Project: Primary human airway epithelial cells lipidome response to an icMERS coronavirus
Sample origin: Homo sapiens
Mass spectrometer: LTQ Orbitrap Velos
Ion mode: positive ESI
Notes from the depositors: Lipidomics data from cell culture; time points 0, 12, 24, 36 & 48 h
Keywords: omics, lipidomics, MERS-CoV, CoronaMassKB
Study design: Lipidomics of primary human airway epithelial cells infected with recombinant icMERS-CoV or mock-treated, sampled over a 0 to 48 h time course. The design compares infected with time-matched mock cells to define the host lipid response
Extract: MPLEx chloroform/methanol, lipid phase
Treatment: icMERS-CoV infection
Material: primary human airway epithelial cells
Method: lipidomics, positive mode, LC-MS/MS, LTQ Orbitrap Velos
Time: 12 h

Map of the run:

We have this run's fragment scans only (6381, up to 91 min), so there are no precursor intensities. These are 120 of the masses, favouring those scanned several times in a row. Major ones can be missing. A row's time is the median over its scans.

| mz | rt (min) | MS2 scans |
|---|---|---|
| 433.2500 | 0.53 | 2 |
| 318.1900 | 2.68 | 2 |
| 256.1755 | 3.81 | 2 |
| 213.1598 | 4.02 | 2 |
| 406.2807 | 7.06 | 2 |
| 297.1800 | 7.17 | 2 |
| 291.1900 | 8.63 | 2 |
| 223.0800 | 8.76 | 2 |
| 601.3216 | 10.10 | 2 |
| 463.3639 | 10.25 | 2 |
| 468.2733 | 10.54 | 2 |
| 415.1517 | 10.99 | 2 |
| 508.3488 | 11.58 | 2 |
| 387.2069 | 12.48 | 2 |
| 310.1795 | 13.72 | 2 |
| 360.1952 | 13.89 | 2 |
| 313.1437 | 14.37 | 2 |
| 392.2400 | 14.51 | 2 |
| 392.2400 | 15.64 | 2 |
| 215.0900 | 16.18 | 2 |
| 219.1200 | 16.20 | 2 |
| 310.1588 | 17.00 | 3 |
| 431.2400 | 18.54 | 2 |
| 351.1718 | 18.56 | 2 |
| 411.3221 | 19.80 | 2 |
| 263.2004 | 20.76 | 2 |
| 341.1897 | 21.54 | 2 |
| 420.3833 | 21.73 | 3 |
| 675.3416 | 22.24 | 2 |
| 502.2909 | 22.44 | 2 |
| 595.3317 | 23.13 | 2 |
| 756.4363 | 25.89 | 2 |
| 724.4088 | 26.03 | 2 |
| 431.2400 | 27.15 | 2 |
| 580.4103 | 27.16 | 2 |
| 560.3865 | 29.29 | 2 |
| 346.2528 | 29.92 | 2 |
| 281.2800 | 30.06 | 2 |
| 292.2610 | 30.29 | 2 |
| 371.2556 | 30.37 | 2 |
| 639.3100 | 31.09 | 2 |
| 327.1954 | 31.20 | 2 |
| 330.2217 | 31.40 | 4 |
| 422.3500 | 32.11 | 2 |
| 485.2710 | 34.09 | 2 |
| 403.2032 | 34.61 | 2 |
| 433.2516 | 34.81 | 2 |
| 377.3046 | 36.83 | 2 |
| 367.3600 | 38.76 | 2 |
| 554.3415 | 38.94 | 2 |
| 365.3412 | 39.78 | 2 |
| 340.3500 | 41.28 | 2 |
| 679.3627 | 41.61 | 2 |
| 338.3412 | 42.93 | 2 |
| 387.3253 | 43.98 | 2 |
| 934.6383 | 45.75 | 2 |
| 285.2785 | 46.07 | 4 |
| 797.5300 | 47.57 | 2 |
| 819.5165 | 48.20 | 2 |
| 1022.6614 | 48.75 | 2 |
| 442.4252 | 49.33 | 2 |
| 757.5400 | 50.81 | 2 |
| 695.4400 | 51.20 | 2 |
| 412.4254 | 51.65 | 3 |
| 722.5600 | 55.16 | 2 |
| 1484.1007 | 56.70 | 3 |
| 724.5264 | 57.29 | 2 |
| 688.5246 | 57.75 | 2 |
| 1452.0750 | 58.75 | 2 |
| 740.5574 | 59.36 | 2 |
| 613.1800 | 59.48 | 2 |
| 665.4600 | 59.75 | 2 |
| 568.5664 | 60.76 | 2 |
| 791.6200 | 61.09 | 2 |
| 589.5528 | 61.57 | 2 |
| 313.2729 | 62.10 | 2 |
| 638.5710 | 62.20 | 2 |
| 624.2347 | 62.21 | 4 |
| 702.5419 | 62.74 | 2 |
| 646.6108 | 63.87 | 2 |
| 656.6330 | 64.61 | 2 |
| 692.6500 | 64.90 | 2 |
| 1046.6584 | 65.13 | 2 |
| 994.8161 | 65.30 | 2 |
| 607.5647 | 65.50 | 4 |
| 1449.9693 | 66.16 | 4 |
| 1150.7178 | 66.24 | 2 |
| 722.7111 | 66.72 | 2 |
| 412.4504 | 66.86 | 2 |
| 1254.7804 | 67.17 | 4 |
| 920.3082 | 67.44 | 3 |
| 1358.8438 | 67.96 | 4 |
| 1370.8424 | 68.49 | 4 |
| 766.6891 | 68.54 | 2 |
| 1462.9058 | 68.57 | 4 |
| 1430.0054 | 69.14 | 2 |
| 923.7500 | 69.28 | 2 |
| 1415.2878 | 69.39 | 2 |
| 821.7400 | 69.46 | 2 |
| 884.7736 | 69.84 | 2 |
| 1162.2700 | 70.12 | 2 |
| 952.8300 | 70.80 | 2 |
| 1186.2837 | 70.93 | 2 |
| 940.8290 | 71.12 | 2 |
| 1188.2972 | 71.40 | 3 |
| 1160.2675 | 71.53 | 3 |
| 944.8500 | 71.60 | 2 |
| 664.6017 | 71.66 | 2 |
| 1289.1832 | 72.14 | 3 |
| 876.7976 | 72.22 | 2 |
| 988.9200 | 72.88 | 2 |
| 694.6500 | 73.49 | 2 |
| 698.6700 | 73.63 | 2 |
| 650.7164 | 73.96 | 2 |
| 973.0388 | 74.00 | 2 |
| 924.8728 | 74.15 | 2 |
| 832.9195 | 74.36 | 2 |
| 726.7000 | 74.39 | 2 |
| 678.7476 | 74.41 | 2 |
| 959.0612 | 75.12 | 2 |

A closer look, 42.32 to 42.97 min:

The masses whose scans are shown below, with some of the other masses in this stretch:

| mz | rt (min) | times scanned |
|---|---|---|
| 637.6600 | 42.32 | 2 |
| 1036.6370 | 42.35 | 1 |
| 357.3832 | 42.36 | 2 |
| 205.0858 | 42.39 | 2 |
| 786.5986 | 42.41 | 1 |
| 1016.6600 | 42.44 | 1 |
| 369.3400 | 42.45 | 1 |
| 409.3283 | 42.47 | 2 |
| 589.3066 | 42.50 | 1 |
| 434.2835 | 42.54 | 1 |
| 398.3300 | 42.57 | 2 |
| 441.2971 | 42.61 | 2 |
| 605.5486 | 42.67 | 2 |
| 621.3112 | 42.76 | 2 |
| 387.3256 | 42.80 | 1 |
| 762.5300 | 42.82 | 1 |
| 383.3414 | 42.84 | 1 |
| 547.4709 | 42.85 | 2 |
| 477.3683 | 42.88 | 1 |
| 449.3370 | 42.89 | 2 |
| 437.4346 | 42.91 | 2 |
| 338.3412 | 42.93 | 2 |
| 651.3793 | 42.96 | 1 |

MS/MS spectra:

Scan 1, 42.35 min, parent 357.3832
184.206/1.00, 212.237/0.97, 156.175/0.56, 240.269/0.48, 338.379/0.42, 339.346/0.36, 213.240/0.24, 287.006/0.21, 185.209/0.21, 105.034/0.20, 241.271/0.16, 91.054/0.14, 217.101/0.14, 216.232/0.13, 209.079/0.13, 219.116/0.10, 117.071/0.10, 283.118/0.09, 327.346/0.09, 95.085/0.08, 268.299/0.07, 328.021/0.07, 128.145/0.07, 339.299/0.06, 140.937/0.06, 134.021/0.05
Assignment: Low-mass fragments fit 156.175 C10H22N+, 117.071 C9H9+, 95.085 C7H11+, 91.054 C7H7+. Ranked ion formulas (unconfirmed): C22H49N2O+, score 0.34.

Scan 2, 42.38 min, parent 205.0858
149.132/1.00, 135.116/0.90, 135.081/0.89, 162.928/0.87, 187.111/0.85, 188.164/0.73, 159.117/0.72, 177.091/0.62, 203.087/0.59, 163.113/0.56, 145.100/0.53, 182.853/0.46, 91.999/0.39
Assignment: Tentative composition C12H13O3+. This scan alone may not settle the call.

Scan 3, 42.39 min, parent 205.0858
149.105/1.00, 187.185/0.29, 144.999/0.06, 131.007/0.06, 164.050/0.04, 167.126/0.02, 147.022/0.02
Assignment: Tentative composition C12H13O3+. This scan alone may not settle the call. Some main peaks are unassigned, so the spectrum may be mixed.

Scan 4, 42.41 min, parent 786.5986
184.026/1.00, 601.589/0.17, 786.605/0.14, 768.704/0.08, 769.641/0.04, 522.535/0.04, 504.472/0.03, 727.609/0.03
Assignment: Tentative composition C44H85NO8P+. Some main peaks are unassigned, so the spectrum may be mixed.

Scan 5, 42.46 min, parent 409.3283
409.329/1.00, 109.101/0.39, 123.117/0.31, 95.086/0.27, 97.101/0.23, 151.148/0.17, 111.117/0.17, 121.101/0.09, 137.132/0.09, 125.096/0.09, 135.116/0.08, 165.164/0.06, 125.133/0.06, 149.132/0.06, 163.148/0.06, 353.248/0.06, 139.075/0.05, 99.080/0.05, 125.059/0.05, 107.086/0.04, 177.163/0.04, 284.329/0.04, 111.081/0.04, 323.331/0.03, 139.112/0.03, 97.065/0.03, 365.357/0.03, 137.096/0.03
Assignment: Low-mass fragments fit 165.164 C12H21+, 163.148 C12H19+, 151.148 C11H19+, 149.132 C11H17+, 139.112 C9H15O+, 137.132 C10H17+, 135.116 C10H15+, 125.133 C9H17+, 123.117 C9H15+, 121.101 C9H13+, 111.117 C8H15+, 111.081 C7H11O+, 109.101 C8H13+, 107.086 C8H11+, 97.101 C7H13+, 97.065 C6H9O+, 95.086 C7H11+. Ranked ion formulas (unconfirmed): C25H45O4+, score 0.48. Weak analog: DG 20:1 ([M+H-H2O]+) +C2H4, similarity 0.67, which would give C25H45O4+.

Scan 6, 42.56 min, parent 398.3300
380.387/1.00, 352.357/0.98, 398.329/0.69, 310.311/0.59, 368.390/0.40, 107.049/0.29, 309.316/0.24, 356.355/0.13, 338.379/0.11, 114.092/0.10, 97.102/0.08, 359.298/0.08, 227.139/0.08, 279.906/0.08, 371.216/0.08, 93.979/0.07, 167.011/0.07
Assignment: Low-mass fragments fit 114.092 C6H12NO+, 97.102 C7H13+.

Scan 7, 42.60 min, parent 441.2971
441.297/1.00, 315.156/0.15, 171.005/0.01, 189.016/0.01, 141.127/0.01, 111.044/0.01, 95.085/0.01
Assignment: [M+Na]+ of C26H42O4; a weak lead is Diisononyl phthalate, CC(C)CCCCCCOC(=O)c1ccccc1C(=O)OCCCCCCC(C)C or something close to it. Confidence 0.63.
Annotated peaks:
111.044: C6H7O2+
141.127: C9H17O+
189.016: C8H6NaO4+
315.156: C17H24NaO4+ (loss of C9H18)
441.297: C26H42NaO4+ precursor

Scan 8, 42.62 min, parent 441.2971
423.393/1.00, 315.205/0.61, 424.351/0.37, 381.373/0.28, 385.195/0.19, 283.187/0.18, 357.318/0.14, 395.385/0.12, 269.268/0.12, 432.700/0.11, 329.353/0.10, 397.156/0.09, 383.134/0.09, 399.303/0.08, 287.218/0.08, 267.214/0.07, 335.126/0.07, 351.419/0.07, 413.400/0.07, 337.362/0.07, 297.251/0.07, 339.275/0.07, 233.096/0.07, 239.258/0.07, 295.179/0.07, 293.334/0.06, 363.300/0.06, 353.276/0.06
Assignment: Ion formula C26H42NaO4+; adduct and structure open. This scan alone may not settle the call.

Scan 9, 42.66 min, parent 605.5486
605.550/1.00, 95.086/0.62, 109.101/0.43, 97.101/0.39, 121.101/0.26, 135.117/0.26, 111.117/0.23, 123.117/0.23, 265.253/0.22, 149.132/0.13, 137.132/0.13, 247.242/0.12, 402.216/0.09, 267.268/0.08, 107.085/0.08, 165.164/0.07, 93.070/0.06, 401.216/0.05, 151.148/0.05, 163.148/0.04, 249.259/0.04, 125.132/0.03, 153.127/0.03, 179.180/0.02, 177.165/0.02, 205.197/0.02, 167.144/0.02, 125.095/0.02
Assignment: Ion C39H73O4+, likely [M+H-H2O]+ of C39H74O5; structure open. Confidence 0.95.
Annotated peaks:
93.070: C7H9+
95.086: C7H11+
97.101: C7H13+
107.085: C8H11+
109.101: C8H13+
111.117: C8H15+
121.101: C9H13+
123.117: C9H15+
125.132: C9H17+
135.117: C10H15+
137.132: C10H17+
149.132: C11H17+
151.148: C11H19+
153.127: C10H17O+
163.148: C12H19+
165.164: C12H21+
247.242: C18H31+
249.259: C18H33+
265.253: C18H33O+
267.268: C18H35O+
605.550: C39H73O4+ precursor

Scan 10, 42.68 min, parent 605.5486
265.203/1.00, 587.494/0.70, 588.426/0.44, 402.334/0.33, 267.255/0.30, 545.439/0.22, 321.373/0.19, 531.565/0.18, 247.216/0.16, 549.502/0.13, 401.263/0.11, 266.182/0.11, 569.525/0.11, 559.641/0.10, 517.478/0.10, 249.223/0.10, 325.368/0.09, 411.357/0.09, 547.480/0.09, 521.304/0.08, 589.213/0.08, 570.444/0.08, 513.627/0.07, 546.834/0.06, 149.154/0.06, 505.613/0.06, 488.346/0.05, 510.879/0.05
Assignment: Ion formula C39H73O4+; adduct and structure open. This scan alone may not settle the call.

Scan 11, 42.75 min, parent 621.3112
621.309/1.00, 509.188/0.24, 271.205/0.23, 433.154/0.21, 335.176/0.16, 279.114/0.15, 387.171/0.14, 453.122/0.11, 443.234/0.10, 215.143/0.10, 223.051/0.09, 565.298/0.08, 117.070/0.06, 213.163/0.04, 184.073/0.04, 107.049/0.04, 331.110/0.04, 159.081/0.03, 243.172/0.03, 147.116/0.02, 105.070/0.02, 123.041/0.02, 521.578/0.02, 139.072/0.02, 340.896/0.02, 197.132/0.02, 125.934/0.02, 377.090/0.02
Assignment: Ion C33H51O7P2+, likely [M+H]+ of C33H50O7P2; structure open. Confidence 0.90.
Annotated peaks:
105.070: C8H9+
107.049: C7H7O+
117.070: C9H9+
147.116: C11H15+
159.081: C11H11O+
197.132: C15H17+
213.163: C16H21+
215.143: C15H19O+
223.051: C11H12O3P+
271.205: C19H27O+
279.114: C15H20O3P+
377.090: C15H23O7P2+
433.154: C19H31O7P2+ (loss of C14H20)
453.122: C21H27O7P2+ (loss of C12H24)
509.188: C25H35O7P2+ (loss of C8H16)
621.309: C33H51O7P2+ precursor

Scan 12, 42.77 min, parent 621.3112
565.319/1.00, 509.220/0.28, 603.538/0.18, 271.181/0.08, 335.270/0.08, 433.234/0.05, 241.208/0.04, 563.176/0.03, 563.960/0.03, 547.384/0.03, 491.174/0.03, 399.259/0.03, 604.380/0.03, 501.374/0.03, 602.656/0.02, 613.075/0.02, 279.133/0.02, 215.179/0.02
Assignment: Ion C33H51O7P2+, likely [M+H]+ of C33H50O7P2; structure open. This scan alone may not settle the call. Confidence 0.89.
Ranked candidates for C33H50O7P2 [M+H]+:
CC(C)(C)c1ccc(OP2OCC3(CO2)COP(=O)(Oc2ccc(C(C)(C)C)cc2C(C)(C)C)OC3)c(C(C)(C)C)c1, p=0.29
CC(C)(C)c1ccc(OP2(=O)OCC3(CO2)COP(=O)(c2ccc(C(C)(C)C)cc2C(C)(C)C)OC3)c(C(C)(C)C)c1 (in silico), p=0.03
something else, p=0.68
Annotated peaks:
335.270: C18H40O3P+
509.220: C26H39O6P2+ (loss of C7H12O)
565.319: C31H51O5P2+ (loss of C2O2)

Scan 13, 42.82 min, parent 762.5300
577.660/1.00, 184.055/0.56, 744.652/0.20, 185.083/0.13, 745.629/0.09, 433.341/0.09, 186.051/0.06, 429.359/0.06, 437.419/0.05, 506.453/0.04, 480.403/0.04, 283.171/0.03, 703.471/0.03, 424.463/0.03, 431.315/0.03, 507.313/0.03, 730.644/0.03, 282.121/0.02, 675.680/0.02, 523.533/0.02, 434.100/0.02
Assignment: Tentative composition C40H77NO10P+. This scan alone may not settle the call. Some main peaks are unassigned, so the spectrum may be mixed.

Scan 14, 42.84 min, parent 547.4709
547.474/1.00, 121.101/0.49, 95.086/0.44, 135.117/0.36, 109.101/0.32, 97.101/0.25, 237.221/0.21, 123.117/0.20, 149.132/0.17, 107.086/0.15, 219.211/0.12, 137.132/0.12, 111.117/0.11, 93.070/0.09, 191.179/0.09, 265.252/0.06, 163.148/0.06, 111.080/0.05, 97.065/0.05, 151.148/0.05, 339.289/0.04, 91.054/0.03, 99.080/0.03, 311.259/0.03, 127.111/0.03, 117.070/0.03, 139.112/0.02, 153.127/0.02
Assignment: Ion C35H63O4+, likely [M+H-H2O]+ of C35H64O5; structure open. Confidence 0.92. Class: Glycerolipids.
Annotated peaks:
91.054: C7H7+
93.070: C7H9+
95.086: C7H11+
97.065: C6H9O+
97.101: C7H13+
99.080: C6H11O+
107.086: C8H11+
109.101: C8H13+
111.080: C7H11O+
111.117: C8H15+
117.070: C9H9+
121.101: C9H13+
123.117: C9H15+
127.111: C8H15O+
135.117: C10H15+
137.132: C10H17+
139.112: C9H15O+
149.132: C11H17+
151.148: C11H19+
153.127: C10H17O+
163.148: C12H19+
191.179: C14H23+
219.211: C16H27+
237.221: C16H29O+
265.252: C18H33O+
311.259: C19H35O3+
339.289: C21H39O3+
547.474: C35H63O4+ precursor

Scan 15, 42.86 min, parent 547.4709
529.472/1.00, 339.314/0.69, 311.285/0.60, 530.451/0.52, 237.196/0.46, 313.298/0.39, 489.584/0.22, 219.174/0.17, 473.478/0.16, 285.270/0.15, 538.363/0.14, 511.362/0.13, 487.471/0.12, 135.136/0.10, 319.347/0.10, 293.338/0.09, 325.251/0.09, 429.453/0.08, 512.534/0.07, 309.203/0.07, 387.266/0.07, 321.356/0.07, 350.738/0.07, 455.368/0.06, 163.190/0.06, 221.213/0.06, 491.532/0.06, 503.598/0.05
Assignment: Ion formula C35H63O4+; adduct and structure open. This scan alone may not settle the call. Some main peaks are unassigned, so the spectrum may be mixed.

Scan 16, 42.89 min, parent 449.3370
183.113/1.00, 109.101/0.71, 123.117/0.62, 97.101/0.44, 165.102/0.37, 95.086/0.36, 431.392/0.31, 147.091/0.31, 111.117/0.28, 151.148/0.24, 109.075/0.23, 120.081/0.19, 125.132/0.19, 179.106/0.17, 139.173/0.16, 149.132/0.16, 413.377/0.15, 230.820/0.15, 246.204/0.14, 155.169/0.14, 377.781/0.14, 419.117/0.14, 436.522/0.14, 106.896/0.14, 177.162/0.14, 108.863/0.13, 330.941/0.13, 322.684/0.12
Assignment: Tentative composition C26H45N2O4+. Confidence 0.62.
Annotated peaks:
95.086: C7H11+
97.101: C7H13+
109.075: C6H9N2+
109.101: C8H13+
111.117: C8H15+
120.081: C8H10N+
123.117: C9H15+
125.132: C9H17+
147.091: C9H11N2+
149.132: C11H17+
151.148: C11H19+
165.102: C9H13N2O+
179.106: C11H15O2+
183.113: C9H15N2O2+

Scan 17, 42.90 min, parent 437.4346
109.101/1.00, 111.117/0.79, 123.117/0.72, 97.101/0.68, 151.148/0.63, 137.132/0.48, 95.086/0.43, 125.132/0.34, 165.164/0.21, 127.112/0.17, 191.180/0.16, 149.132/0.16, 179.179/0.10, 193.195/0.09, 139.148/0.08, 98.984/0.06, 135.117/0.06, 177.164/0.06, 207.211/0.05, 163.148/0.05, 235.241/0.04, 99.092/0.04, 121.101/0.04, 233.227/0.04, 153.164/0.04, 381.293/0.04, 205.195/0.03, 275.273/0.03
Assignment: Ion C29H57O2+, likely [M+H]+ of C29H56O2; structure open. Confidence 0.86.
Annotated peaks:
95.086: C7H11+
97.101: C7H13+
109.101: C8H13+
111.117: C8H15+
121.101: C9H13+
123.117: C9H15+
125.132: C9H17+
127.112: C8H15O+
135.117: C10H15+
137.132: C10H17+
139.148: C10H19+
149.132: C11H17+
151.148: C11H19+
163.148: C12H19+
165.164: C12H21+
177.164: C13H21+
179.179: C13H23+
191.180: C14H23+
193.195: C14H25+
207.211: C15H27+
233.227: C17H29+
235.241: C17H31+

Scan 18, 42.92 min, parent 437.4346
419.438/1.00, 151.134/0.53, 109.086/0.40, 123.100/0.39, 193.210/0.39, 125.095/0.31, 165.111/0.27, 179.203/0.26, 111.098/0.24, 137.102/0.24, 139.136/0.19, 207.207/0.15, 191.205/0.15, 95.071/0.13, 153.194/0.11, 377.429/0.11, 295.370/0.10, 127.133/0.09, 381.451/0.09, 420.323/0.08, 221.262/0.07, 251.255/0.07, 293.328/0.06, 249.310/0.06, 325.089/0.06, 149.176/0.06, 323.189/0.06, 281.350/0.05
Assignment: Ion formula C29H57O2+; adduct and structure open. This scan alone may not settle the call. Some main peaks are unassigned, so the spectrum may be mixed.

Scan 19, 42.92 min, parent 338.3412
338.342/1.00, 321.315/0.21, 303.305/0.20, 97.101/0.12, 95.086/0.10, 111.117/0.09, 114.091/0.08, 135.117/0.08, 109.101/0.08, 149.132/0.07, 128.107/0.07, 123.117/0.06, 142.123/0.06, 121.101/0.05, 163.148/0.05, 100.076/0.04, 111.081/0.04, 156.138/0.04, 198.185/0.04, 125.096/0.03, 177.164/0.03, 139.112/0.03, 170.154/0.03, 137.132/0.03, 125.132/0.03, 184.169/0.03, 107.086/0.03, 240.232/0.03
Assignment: Ion C22H44NO+, likely [M+H]+ of C22H43NO; structure open. Confidence 0.97.
Annotated peaks:
95.086: C7H11+
97.101: C7H13+
100.076: C5H10NO+
107.086: C8H11+
109.101: C8H13+
111.081: C7H11O+
111.117: C8H15+
114.091: C6H12NO+
121.101: C9H13+
123.117: C9H15+
125.096: C8H13O+
125.132: C9H17+
128.107: C7H14NO+
135.117: C10H15+
137.132: C10H17+
139.112: C9H15O+ (loss of C13H29N)
142.123: C8H16NO+ (loss of C14H28)
149.132: C11H17+
156.138: C9H18NO+ (loss of C13H26)
163.148: C12H19+
170.154: C10H20NO+ (loss of C12H24)
177.164: C13H21+
184.169: C11H22NO+ (loss of C11H22)
198.185: C12H24NO+ (loss of C10H20)
240.232: C15H30NO+ (loss of C7H14)
303.305: C22H39+ (loss of H2O + NH3)
321.315: C22H41O+ (loss of NH3)
338.342: C22H44NO+ precursor

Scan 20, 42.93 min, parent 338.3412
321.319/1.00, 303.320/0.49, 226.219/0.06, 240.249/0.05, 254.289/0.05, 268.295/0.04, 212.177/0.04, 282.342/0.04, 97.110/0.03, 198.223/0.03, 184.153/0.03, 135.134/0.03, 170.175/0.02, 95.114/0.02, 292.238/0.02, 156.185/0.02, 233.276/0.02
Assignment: Ion formula C22H44NO+; adduct and structure open. This scan alone may not settle the call.

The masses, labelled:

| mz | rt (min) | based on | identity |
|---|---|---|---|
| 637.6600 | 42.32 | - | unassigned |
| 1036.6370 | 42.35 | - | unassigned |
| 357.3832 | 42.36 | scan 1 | unassigned |
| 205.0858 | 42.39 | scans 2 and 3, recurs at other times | tentatively C12H13O3+ (perhaps background, or a peak's tail) |
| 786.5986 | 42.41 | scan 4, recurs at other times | tentatively C44H85NO8P+ (the spectrum may be mixed) (perhaps background, or a peak's tail) |
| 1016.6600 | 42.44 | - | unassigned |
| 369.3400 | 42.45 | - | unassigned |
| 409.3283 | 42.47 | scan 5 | unassigned |
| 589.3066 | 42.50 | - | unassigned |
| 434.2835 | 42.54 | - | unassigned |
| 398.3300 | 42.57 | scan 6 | unassigned |
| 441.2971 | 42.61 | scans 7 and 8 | tentatively Diisononyl phthalate or an isomer, C26H42O4 [M+Na]+, usually a lab contaminant |
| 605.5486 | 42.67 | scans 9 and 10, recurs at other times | probably C39H74O5 [M+H-H2O]+ (perhaps background, or a peak's tail) |
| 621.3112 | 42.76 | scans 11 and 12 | probably C33H50O7P2 [M+H]+ |
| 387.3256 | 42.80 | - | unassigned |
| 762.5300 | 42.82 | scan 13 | tentatively C40H77NO10P+ (the spectrum may be mixed) |
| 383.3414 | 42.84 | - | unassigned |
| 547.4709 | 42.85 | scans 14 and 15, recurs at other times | probably C35H64O5 [M+H-H2O]+ (perhaps background, or a peak's tail) |
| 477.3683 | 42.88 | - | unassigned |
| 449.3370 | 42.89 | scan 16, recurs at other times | tentatively C26H45N2O4+ (perhaps background, or a peak's tail) |
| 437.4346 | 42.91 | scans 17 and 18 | probably C29H56O2 [M+H]+ |
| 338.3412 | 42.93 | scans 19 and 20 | probably C22H43NO [M+H]+ |
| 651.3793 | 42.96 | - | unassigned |